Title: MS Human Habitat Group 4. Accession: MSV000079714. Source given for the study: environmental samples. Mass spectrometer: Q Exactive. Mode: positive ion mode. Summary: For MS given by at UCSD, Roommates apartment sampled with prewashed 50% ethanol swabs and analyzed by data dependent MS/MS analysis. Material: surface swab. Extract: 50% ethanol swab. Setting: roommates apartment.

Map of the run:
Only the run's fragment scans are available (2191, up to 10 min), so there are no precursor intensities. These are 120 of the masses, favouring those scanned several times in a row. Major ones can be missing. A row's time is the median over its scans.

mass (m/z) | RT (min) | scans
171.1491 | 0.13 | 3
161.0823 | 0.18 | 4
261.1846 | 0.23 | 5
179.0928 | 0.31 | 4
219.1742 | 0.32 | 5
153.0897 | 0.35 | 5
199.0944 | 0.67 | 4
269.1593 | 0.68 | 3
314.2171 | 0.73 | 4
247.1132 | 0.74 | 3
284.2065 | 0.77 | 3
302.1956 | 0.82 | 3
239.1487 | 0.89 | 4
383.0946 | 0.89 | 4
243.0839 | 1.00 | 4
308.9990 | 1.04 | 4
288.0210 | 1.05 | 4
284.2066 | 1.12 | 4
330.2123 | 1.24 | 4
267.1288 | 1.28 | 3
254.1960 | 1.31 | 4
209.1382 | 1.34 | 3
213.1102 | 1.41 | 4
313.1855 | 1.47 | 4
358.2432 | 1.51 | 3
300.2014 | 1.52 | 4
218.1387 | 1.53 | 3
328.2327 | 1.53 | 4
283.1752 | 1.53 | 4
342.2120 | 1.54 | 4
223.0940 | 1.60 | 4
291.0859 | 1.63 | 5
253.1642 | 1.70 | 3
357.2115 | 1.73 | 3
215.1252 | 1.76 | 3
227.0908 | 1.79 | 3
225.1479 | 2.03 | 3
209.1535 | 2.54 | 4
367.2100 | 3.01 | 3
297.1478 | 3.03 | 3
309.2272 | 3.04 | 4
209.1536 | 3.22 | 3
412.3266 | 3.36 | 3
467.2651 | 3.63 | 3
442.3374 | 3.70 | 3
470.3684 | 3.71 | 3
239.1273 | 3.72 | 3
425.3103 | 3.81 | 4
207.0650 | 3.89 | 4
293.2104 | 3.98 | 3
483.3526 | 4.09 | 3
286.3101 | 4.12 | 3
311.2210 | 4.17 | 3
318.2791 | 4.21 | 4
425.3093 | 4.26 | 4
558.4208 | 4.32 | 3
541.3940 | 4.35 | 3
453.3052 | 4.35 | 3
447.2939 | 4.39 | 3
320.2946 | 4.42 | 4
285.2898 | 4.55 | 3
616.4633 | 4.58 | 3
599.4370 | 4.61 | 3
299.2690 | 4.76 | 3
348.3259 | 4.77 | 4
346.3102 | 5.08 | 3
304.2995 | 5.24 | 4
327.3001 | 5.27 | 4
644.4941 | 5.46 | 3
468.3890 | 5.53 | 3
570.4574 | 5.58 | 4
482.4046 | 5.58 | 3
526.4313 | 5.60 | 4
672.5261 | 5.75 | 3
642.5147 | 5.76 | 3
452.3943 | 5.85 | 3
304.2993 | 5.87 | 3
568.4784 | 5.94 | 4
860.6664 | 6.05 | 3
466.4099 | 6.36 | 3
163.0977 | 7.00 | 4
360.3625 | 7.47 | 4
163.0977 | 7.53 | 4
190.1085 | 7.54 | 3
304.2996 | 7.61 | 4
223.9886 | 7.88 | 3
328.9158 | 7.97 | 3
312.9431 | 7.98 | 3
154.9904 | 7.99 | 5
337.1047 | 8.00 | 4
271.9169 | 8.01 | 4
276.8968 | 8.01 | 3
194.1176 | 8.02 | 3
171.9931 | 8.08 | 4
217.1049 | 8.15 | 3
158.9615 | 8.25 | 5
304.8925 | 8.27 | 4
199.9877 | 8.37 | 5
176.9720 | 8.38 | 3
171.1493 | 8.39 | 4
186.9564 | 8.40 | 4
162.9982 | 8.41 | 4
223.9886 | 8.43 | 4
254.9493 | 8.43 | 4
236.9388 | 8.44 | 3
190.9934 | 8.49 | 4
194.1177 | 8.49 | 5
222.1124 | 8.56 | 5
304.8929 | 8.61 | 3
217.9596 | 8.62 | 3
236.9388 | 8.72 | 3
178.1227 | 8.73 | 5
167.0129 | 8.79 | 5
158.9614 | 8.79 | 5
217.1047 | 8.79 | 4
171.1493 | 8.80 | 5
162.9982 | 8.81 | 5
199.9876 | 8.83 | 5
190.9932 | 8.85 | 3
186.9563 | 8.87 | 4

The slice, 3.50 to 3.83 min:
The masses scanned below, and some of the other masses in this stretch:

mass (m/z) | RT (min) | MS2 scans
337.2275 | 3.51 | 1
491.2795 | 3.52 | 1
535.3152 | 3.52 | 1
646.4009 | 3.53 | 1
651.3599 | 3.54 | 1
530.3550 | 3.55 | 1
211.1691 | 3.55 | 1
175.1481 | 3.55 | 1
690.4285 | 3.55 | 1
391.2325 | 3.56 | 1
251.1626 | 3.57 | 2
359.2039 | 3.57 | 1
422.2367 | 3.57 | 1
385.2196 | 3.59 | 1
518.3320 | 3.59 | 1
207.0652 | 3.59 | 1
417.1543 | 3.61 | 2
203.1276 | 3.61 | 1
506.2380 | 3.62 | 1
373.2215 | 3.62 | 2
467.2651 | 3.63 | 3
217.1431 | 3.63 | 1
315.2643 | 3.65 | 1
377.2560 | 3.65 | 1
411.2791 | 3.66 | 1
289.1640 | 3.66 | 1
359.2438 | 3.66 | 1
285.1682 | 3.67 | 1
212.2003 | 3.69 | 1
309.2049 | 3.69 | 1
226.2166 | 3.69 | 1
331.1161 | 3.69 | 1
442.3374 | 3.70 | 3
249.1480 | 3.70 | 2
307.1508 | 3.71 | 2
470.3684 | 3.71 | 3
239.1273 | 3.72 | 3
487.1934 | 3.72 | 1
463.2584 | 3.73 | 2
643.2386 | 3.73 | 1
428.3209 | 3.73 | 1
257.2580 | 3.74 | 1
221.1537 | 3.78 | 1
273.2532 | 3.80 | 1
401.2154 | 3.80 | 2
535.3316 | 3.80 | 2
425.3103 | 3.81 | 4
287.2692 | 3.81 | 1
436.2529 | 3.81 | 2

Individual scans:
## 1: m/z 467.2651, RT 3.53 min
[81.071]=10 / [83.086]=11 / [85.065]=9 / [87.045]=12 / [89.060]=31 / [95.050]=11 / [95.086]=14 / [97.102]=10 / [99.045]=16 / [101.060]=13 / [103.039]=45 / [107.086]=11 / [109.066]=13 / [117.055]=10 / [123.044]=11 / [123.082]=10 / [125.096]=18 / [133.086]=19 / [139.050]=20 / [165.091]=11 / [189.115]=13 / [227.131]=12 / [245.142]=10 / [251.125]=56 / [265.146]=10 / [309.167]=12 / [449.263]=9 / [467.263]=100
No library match. Formula: undetermined. Fragments with one fitting formula: 139.050 C6H7N2O2+, 117.055 C5H9O3+, 107.086 C8H11+, 103.039 C4H7O3+, 101.060 C5H9O2+, 97.102 C7H13+, 95.086 C7H11+, 89.060 C4H9O2+, 87.045 C4H7O2+, 85.065 C5H9O+, 83.086 C6H11+.

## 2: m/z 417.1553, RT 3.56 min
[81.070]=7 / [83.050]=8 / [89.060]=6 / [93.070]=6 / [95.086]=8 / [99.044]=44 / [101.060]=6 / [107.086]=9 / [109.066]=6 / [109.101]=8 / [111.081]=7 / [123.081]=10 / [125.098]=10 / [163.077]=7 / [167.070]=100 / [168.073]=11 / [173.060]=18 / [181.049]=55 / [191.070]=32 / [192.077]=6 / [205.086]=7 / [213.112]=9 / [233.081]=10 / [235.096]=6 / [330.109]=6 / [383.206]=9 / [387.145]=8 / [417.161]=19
The ion is C22H25O8+. Confidence 0.96.
Fragment ions: 387.145: C21H23O7+ (CH2O lost); 235.096: C13H15O4+; 233.081: C13H13O4+; 213.112: C11H17O4+; 205.086: C12H13O3+; 191.070: C11H11O3+; 181.049: C9H9O4+; 173.060: C11H9O2+; 167.070: C9H11O3+; 123.081: C8H11O+; 111.081: C7H11O+; 109.101: C8H13+; 107.086: C8H11+; 101.060: C5H9O2+; 99.044: C5H7O2+; 95.086: C7H11+; 93.070: C7H9+; 89.060: C4H9O2+; 83.050: C5H7O+; 81.070: C6H9+

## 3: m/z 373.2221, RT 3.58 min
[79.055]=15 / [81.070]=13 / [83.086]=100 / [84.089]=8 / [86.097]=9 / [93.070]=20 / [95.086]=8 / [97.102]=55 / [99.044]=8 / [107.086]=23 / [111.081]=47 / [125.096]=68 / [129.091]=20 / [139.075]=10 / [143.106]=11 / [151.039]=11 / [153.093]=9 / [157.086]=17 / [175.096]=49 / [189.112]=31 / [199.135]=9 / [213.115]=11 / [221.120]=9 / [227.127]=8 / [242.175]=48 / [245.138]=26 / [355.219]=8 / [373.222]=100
Ion formula probably C19H33O7+. A better scan would help confirm this. Confidence 0.85.
Fragment ions: 373.222: C19H33O7+ precursor; 245.138: C12H21O5+; 227.127: C12H19O4+; 189.112: C9H17O4+; 175.096: C8H15O4+; 157.086: C8H13O3+; 151.039: C8H7O3+; 143.106: C8H15O2+; 139.075: C8H11O2+; 129.091: C7H13O2+; 125.096: C8H13O+; 111.081: C7H11O+; 107.086: C8H11+; 99.044: C5H7O2+; 97.102: C7H13+; 95.086: C7H11+; 93.070: C7H9+; 83.086: C6H11+; 81.070: C6H9+; 79.055: C6H7+

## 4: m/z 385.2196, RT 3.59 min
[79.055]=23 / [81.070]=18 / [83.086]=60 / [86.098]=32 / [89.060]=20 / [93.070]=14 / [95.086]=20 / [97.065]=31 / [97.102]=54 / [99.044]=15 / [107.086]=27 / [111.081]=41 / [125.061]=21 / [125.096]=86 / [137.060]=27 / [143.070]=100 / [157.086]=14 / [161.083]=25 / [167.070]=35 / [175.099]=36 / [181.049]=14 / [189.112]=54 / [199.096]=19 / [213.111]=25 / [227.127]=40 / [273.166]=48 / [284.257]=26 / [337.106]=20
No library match. Formula: undetermined. Fragments with one fitting formula: 111.081 C7H11O+, 107.086 C8H11+, 99.044 C5H7O2+, 97.102 C7H13+, 97.065 C6H9O+, 95.086 C7H11+, 93.070 C7H9+, 89.060 C4H9O2+, 83.086 C6H11+, 81.070 C6H9+, 79.055 C6H7+.

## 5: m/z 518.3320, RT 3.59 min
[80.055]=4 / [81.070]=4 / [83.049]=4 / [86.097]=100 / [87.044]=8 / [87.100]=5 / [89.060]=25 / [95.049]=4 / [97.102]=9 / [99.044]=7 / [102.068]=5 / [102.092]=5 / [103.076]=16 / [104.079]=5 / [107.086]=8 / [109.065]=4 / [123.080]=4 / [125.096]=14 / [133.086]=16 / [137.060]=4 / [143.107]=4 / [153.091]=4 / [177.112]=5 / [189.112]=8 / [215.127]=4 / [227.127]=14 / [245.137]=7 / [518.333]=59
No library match. Ranked ion formulas (unconfirmed): C26H48NO9+ 0.70. If C26H48NO9+: assigned product ions: 227.127 C12H19O4+, 189.112 C9H17O4+, 177.112 C8H17O4+, 153.091 C9H13O2+, 137.060 C8H9O2+, 125.096 C8H13O+, 123.080 C8H11O+, 107.086 C8H11+, 103.076 C5H11O2+, 99.044 C5H7O2+, 97.102 C7H13+, 95.049 C6H7O+, 89.060 C4H9O2+, 87.044 C4H7O2+, 81.070 C6H9+.

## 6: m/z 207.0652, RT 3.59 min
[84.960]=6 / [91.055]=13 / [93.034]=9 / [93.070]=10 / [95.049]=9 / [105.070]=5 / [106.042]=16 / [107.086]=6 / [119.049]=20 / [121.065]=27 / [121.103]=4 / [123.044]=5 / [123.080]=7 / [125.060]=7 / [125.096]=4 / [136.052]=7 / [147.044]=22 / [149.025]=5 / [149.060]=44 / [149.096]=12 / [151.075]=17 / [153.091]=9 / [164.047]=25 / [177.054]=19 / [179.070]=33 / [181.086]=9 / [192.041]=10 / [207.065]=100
The ion is C11H11O4+. Confidence 1.00.
Fragment ions: 207.065: C11H11O4+ precursor; 192.041: C10H8O4+•; 179.070: C10H11O3+ (CO lost); 177.054: C10H9O3+ (CH2O lost); 164.047: C9H8O3+•; 151.075: C9H11O2+ (C2O2 lost); 149.060: C9H9O2+ (C2H2O2 lost); 147.044: C9H7O2+ (C2H4O2 lost); 136.052: C8H8O2+•; 125.060: C7H9O2+ (C4H2O2 lost); 123.080: C8H11O+ (C3O3 lost); 123.044: C7H7O2+ (C4H4O2 lost); 121.065: C8H9O+ (C3H2O3 lost); 119.049: C8H7O+ (C3H4O3 lost); 107.086: C8H11+ (C3O4 lost); 106.042: C7H6O+•; 105.070: C8H9+; 95.049: C6H7O+; 93.070: C7H9+; 93.034: C6H5O+; 91.055: C7H7+

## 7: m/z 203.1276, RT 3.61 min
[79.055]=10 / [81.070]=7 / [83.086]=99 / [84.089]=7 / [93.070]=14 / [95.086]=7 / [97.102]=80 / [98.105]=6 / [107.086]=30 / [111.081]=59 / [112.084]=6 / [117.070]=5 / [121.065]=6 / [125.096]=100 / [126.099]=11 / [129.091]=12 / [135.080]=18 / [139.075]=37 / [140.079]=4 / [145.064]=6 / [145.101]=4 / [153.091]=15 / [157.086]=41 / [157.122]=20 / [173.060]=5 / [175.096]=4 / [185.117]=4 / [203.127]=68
C10H19O4+; most likely C10H18O4 as [M+H]+. No structure assigned. Confidence 0.93.
Fragment ions: 203.127: C10H19O4+ precursor; 185.117: C10H17O3+ (H2O lost); 175.096: C8H15O4+ (C2H4 lost); 157.122: C9H17O2+ (CH2O2 lost); 157.086: C8H13O3+ (C2H6O lost); 153.091: C9H13O2+; 139.075: C8H11O2+; 135.080: C9H11O+; 129.091: C7H13O2+ (C3H6O2 lost); 125.096: C8H13O+ (C2H6O3 lost); 121.065: C8H9O+; 117.070: C9H9+; 111.081: C7H11O+ (C3H8O3 lost); 107.086: C8H11+; 97.102: C7H13+; 95.086: C7H11+; 93.070: C7H9+; 83.086: C6H11+; 81.070: C6H9+; 79.055: C6H7+
Candidates for C10H18O4 [M+H]+, with the chance of each: 8-ethoxy-8-oxooctanoic acid, CCOC(=O)CCCCCCC(=O)O (41%); Sebacic acid, O=C(O)CCCCCCCCC(=O)O (5%); something else (54%)

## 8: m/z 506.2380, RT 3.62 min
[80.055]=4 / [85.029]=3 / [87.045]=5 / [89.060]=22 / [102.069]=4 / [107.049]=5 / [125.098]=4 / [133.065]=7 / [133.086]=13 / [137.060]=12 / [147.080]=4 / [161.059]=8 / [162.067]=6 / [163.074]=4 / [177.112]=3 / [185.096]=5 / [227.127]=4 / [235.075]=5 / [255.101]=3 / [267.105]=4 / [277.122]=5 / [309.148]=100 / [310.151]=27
C26H36NO9+; most likely C26H32O9 as [M+NH4]+. No structure assigned. Confidence 0.95.
Fragment ions: 309.148: C20H21O3+; 277.122: C19H17O2+; 235.075: C16H11O2+; 185.096: C13H13O+; 161.059: C10H9O2+; 147.080: C10H11O+; 137.060: C8H9O2+; 133.065: C9H9O+; 107.049: C7H7O+; 89.060: C4H9O2+; 87.045: C4H7O2+

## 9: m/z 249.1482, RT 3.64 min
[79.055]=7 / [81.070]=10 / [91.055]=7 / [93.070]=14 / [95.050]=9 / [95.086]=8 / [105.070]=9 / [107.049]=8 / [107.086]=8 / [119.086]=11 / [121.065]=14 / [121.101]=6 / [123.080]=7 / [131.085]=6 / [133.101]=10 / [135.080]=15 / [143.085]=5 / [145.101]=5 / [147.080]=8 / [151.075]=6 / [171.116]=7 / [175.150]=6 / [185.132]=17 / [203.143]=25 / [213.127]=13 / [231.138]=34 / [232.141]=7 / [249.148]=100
The ion is C15H21O3+. Confidence 1.00.
Fragment ions: 249.148: C15H21O3+ precursor; 231.138: C15H19O2+ (H2O lost); 213.127: C15H17O+ (2 H2O lost); 203.143: C14H19O+ (CH2O2 lost); 185.132: C14H17+ (CH2O2 + H2O lost); 171.116: C13H15+ (C2H6O3 lost); 151.075: C9H11O2+ (C6H10O lost); 147.080: C10H11O+; 145.101: C11H13+; 143.085: C11H11+; 135.080: C9H11O+; 131.085: C10H11+; 123.080: C8H11O+; 121.101: C9H13+; 121.065: C8H9O+; 119.086: C9H11+; 107.086: C8H11+; 107.049: C7H7O+; 105.070: C8H9+; 95.086: C7H11+; 95.050: C6H7O+; 93.070: C7H9+; 91.055: C7H7+; 81.070: C6H9+; 79.055: C6H7+

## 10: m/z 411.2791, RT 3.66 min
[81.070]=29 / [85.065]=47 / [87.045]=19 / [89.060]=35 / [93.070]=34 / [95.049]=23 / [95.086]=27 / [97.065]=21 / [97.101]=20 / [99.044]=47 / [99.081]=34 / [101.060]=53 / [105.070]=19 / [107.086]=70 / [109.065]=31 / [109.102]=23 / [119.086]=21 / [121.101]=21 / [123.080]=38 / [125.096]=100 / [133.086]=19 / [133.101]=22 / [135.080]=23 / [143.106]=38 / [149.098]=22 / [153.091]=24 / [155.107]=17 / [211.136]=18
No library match. Formula: undetermined. Fragments with one fitting formula: 121.101 C9H13+, 119.086 C9H11+, 109.102 C8H13+, 109.065 C7H9O+, 107.086 C8H11+, 105.070 C8H9+, 101.060 C5H9O2+, 99.081 C6H11O+, 99.044 C5H7O2+, 97.101 C7H13+, 97.065 C6H9O+, 95.086 C7H11+, 95.049 C6H7O+, 93.070 C7H9+, 89.060 C4H9O2+, 87.045 C4H7O2+, 85.065 C5H9O+, 81.070 C6H9+.

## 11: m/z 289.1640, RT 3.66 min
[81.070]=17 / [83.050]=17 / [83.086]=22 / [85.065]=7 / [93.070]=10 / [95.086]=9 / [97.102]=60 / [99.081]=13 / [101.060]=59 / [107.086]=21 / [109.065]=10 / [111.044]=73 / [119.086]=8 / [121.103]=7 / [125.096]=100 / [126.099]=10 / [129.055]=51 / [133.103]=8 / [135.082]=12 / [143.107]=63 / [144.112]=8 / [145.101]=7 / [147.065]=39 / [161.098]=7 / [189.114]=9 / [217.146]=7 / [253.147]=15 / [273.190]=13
The ion is C14H25O6+. Confidence 0.99.
Fragment ions: 147.065: C6H11O4+; 145.101: C11H13+; 143.107: C8H15O2+; 129.055: C6H9O3+; 125.096: C8H13O+; 119.086: C9H11+; 111.044: C6H7O2+; 109.065: C7H9O+; 107.086: C8H11+; 101.060: C5H9O2+; 99.081: C6H11O+; 97.102: C7H13+; 95.086: C7H11+; 93.070: C7H9+; 85.065: C5H9O+; 83.086: C6H11+; 83.050: C5H7O+; 81.070: C6H9+

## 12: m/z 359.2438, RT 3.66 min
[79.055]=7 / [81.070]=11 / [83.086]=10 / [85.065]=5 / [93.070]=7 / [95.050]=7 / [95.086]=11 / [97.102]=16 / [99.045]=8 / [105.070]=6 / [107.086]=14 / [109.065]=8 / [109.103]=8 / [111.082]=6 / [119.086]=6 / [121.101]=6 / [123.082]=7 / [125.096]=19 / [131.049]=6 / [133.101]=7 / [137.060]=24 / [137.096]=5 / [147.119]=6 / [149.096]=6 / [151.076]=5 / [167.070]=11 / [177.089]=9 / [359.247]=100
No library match. Ranked ion formulas (unconfirmed): C19H35O6+ 0.26. Fragments with one fitting formula: 121.101 C9H13+, 119.086 C9H11+, 109.065 C7H9O+, 107.086 C8H11+, 105.070 C8H9+, 99.045 C5H7O2+, 97.102 C7H13+, 95.086 C7H11+, 95.050 C6H7O+, 93.070 C7H9+, 85.065 C5H9O+, 83.086 C6H11+, 81.070 C6H9+, 79.055 C6H7+.

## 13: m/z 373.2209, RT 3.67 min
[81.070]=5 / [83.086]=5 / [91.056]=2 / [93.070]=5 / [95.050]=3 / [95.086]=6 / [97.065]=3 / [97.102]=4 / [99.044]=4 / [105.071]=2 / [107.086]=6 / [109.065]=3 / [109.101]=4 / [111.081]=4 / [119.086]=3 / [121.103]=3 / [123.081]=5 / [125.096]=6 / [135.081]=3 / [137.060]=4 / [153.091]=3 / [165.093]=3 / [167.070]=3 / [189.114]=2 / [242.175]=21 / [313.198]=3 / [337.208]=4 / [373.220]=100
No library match. Formula: undetermined. Fragments with one fitting formula: 135.081 C9H11O+, 125.096 C8H13O+, 123.081 C8H11O+, 119.086 C9H11+, 111.081 C7H11O+, 109.101 C8H13+, 109.065 C7H9O+, 107.086 C8H11+, 99.044 C5H7O2+, 97.102 C7H13+, 97.065 C6H9O+, 95.086 C7H11+, 93.070 C7H9+, 83.086 C6H11+, 81.070 C6H9+.

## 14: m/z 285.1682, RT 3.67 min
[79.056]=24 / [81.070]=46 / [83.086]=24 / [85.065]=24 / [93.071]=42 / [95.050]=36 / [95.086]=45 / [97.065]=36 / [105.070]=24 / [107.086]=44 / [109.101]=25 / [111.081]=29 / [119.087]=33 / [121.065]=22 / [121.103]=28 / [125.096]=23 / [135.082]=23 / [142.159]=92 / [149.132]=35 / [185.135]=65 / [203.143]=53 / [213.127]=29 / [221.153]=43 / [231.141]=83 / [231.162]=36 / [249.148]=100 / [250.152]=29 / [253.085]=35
C15H25O5+; most likely C15H24O5 as [M+H]+. No structure assigned. Confidence 0.85.
Fragment ions: 249.148: C15H21O3+ (2 H2O lost); 221.153: C14H21O2+ (CH2O2 + H2O lost); 213.127: C15H17O+; 203.143: C14H19O+; 149.132: C11H17+; 125.096: C8H13O+; 121.065: C8H9O+; 111.081: C7H11O+; 109.101: C8H13+; 107.086: C8H11+; 105.070: C8H9+; 97.065: C6H9O+; 95.086: C7H11+; 95.050: C6H7O+; 85.065: C5H9O+; 83.086: C6H11+; 81.070: C6H9+

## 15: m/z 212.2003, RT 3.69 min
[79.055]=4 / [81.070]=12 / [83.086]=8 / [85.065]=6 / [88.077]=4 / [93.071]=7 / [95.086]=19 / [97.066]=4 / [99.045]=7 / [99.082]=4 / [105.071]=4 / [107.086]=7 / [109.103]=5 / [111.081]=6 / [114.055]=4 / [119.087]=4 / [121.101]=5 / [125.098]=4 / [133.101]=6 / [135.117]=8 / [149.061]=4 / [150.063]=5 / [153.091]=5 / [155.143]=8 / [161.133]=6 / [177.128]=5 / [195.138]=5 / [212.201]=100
The ion is C13H26NO+.

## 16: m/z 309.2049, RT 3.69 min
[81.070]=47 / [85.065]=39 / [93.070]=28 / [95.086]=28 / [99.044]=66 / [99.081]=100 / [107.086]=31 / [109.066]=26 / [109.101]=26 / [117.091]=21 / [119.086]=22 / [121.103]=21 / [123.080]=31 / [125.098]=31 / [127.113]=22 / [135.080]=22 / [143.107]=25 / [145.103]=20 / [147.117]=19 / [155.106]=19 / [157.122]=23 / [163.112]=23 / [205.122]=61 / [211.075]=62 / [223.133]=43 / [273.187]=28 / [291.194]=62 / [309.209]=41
C18H29O4+; most likely C18H28O4 as [M+H]+. No structure assigned. Confidence 0.79.
Fragment ions: 309.209: C18H29O4+ precursor; 273.187: C18H25O2+ (2 H2O lost); 223.133: C13H19O3+ (C5H10O lost); 205.122: C13H17O2+; 163.112: C11H15O+; 157.122: C9H17O2+; 155.106: C9H15O2+; 147.117: C11H15+; 143.107: C8H15O2+; 135.080: C9H11O+; 123.080: C8H11O+; 119.086: C9H11+; 117.091: C6H13O2+; 109.101: C8H13+; 107.086: C8H11+; 99.081: C6H11O+; 99.044: C5H7O2+; 95.086: C7H11+; 93.070: C7H9+; 85.065: C5H9O+; 81.070: C6H9+

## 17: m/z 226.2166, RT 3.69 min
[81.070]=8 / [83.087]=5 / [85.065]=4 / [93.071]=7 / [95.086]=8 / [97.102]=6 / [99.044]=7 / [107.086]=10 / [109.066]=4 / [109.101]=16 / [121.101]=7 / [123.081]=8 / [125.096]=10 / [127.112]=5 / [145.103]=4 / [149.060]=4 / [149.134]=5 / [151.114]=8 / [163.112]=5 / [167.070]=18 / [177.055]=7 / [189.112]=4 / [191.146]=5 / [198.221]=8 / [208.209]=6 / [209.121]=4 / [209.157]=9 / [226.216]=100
Ion formula probably C14H28NO+.

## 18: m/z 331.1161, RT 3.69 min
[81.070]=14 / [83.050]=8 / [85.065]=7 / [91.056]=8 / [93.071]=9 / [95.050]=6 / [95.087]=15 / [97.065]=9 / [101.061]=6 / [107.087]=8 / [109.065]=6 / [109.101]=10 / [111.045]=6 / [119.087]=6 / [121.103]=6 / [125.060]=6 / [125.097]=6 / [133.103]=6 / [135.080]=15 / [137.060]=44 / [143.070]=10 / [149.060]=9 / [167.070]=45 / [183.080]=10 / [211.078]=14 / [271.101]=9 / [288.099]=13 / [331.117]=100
C18H19O6+; most likely C18H18O6 as [M+H]+. No structure assigned. Confidence 0.78.
Fragment ions: 331.117: C18H19O6+ precursor; 288.099: C16H16O5+•; 183.080: C13H11O+; 167.070: C9H11O3+; 149.060: C9H9O2+; 143.070: C7H11O3+; 137.060: C8H9O2+; 135.080: C9H11O+; 125.097: C8H13O+; 125.060: C7H9O2+; 109.101: C8H13+; 109.065: C7H9O+; 97.065: C6H9O+; 85.065: C5H9O+; 83.050: C5H7O+; 81.070: C6H9+

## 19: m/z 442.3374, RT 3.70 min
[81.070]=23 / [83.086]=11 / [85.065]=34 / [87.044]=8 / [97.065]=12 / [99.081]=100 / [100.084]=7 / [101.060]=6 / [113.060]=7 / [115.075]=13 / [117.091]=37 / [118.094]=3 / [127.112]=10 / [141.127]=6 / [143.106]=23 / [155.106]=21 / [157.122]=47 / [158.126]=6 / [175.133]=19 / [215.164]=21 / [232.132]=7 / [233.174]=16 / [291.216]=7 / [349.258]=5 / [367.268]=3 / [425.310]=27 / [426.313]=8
C21H48NO8+; most likely C21H44O8 as [M+NH4]+. No structure assigned. Confidence 0.99.
Fragment ions: 425.310: C21H45O8+ (NH3 lost); 349.258: C18H37O6+; 233.174: C12H25O4+; 215.164: C12H23O3+; 175.133: C9H19O3+; 157.122: C9H17O2+; 155.106: C9H15O2+; 143.106: C8H15O2+; 141.127: C9H17O+; 127.112: C8H15O+; 117.091: C6H13O2+; 115.075: C6H11O2+; 113.060: C6H9O2+; 101.060: C5H9O2+; 99.081: C6H11O+; 97.065: C6H9O+; 87.044: C4H7O2+; 85.065: C5H9O+; 83.086: C6H11+; 81.070: C6H9+

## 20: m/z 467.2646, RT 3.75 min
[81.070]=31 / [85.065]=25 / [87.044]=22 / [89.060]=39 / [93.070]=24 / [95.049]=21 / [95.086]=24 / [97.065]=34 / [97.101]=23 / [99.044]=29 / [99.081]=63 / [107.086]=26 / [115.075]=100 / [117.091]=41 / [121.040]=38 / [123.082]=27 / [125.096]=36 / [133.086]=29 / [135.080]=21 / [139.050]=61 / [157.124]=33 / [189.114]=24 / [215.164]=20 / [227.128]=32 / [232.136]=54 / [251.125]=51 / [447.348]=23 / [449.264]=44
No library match. Formula: undetermined. Fragments with one fitting formula: 139.050 C6H7N2O2+, 125.096 C8H13O+, 117.091 C6H13O2+, 115.075 C6H11O2+, 107.086 C8H11+, 99.081 C6H11O+, 99.044 C5H7O2+, 97.101 C7H13+, 97.065 C6H9O+, 95.086 C7H11+, 95.049 C6H7O+, 93.070 C7H9+, 89.060 C4H9O2+, 87.044 C4H7O2+, 85.065 C5H9O+, 81.070 C6H9+.

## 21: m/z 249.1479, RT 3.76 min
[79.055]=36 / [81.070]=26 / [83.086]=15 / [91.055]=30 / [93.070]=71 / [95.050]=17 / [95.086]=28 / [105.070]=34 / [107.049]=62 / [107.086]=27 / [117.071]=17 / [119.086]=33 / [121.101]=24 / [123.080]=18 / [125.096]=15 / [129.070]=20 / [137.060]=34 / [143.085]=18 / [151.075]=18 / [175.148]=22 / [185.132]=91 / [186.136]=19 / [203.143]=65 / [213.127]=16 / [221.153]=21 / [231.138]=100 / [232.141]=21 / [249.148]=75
Elutes with scan 14, and together they fit one molecule, C15H24O5, as [M+H]+ there and [M+H-2H2O]+ here. So this ion is probably C15H21O3+.
Fragment ions: 249.148: C15H21O3+ precursor; 231.138: C15H19O2+ (H2O lost); 221.153: C14H21O2+ (CO lost); 213.127: C15H17O+ (2 H2O lost); 203.143: C14H19O+ (CH2O2 lost); 185.132: C14H17+ (CH2O2 + H2O lost); 175.148: C13H19+ (C2H2O3 lost); 151.075: C9H11O2+ (C6H10O lost); 143.085: C11H11+; 137.060: C8H9O2+; 129.070: C10H9+; 125.096: C8H13O+; 123.080: C8H11O+; 121.101: C9H13+; 119.086: C9H11+; 107.086: C8H11+; 107.049: C7H7O+; 105.070: C8H9+; 95.086: C7H11+; 95.050: C6H7O+; 93.070: C7H9+; 91.055: C7H7+; 83.086: C6H11+; 81.070: C6H9+; 79.055: C6H7+

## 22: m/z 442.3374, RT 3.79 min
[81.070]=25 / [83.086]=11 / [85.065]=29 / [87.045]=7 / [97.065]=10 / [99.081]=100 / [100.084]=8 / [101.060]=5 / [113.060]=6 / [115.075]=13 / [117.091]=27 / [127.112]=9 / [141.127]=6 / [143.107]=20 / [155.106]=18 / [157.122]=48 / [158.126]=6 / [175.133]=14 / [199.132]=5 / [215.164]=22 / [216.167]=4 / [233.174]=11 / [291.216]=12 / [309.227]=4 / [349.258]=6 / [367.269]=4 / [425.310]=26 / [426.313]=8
C21H48NO8+; most likely C21H44O8 as [M+NH4]+. No structure assigned. Confidence 0.99.
Fragment ions: 425.310: C21H45O8+ (NH3 lost); 349.258: C18H37O6+; 309.227: C15H33O6+; 233.174: C12H25O4+; 215.164: C12H23O3+; 199.132: C11H19O3+; 175.133: C9H19O3+; 157.122: C9H17O2+; 155.106: C9H15O2+; 143.107: C8H15O2+; 141.127: C9H17O+; 127.112: C8H15O+; 117.091: C6H13O2+; 115.075: C6H11O2+; 113.060: C6H9O2+; 101.060: C5H9O2+; 99.081: C6H11O+; 97.065: C6H9O+; 87.045: C4H7O2+; 85.065: C5H9O+; 83.086: C6H11+; 81.070: C6H9+

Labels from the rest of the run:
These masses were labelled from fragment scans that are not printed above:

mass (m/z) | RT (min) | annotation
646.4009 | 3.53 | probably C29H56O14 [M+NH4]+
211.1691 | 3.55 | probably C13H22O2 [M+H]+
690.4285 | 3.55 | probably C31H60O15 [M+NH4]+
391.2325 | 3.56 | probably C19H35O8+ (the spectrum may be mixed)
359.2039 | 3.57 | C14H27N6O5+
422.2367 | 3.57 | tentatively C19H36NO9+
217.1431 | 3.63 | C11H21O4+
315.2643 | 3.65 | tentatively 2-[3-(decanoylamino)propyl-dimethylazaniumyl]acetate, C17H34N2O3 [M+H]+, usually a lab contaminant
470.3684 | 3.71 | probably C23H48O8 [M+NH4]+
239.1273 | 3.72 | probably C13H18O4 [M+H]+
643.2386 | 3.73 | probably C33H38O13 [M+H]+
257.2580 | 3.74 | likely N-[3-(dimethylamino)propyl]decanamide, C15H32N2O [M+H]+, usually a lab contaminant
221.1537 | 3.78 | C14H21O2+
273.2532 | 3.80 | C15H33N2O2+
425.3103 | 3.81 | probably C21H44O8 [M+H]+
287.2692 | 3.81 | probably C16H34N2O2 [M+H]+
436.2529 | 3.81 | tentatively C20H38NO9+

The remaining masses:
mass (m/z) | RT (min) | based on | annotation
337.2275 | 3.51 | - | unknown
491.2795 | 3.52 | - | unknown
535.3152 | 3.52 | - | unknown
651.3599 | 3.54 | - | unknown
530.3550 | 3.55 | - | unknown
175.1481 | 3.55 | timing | probably [M+H-2H2O]+ of the molecule that gives 211.1691 (C13H22O2)
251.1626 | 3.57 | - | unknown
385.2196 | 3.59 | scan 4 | unknown
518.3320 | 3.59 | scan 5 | unknown
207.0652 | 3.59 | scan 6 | C11H11O4+
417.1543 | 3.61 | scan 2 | C22H25O8+
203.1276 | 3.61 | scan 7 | probably C10H18O4 [M+H]+
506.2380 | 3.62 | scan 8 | probably C26H32O9 [M+NH4]+
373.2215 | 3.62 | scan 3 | tentatively C19H33O7+
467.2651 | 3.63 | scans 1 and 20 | unknown
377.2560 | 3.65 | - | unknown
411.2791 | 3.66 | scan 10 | unknown
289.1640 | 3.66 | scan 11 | C14H25O6+
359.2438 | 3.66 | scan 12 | unknown
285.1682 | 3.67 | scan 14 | probably C15H24O5 [M+H]+
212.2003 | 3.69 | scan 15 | probably C13H26NO+
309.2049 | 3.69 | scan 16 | probably C18H28O4 [M+H]+
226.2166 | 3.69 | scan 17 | tentatively C14H28NO+
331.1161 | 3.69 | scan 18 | probably C18H18O6 [M+H]+
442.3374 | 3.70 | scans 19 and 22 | probably C21H44O8 [M+NH4]+
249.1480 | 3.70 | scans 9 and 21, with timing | probably [M+H-2H2O]+ of the molecule that gives 285.1682 (C15H24O5)
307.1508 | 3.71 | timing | probably [M+Na]+ of the molecule that gives 285.1682 (C15H24O5)
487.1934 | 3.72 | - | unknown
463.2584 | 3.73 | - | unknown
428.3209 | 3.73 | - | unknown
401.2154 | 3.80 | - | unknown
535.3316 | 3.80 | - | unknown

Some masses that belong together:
- At 3.55 min, 2 masses probably come from one molecule, C13H22O2: 211.1691 [M+H]+ and 175.1481 [M+H-2H2O]+.
- At 3.67 min, 3 masses probably come from one molecule, C15H24O5: 285.1682 [M+H]+, 307.1508 [M+Na]+ and 249.1480 [M+H-2H2O]+.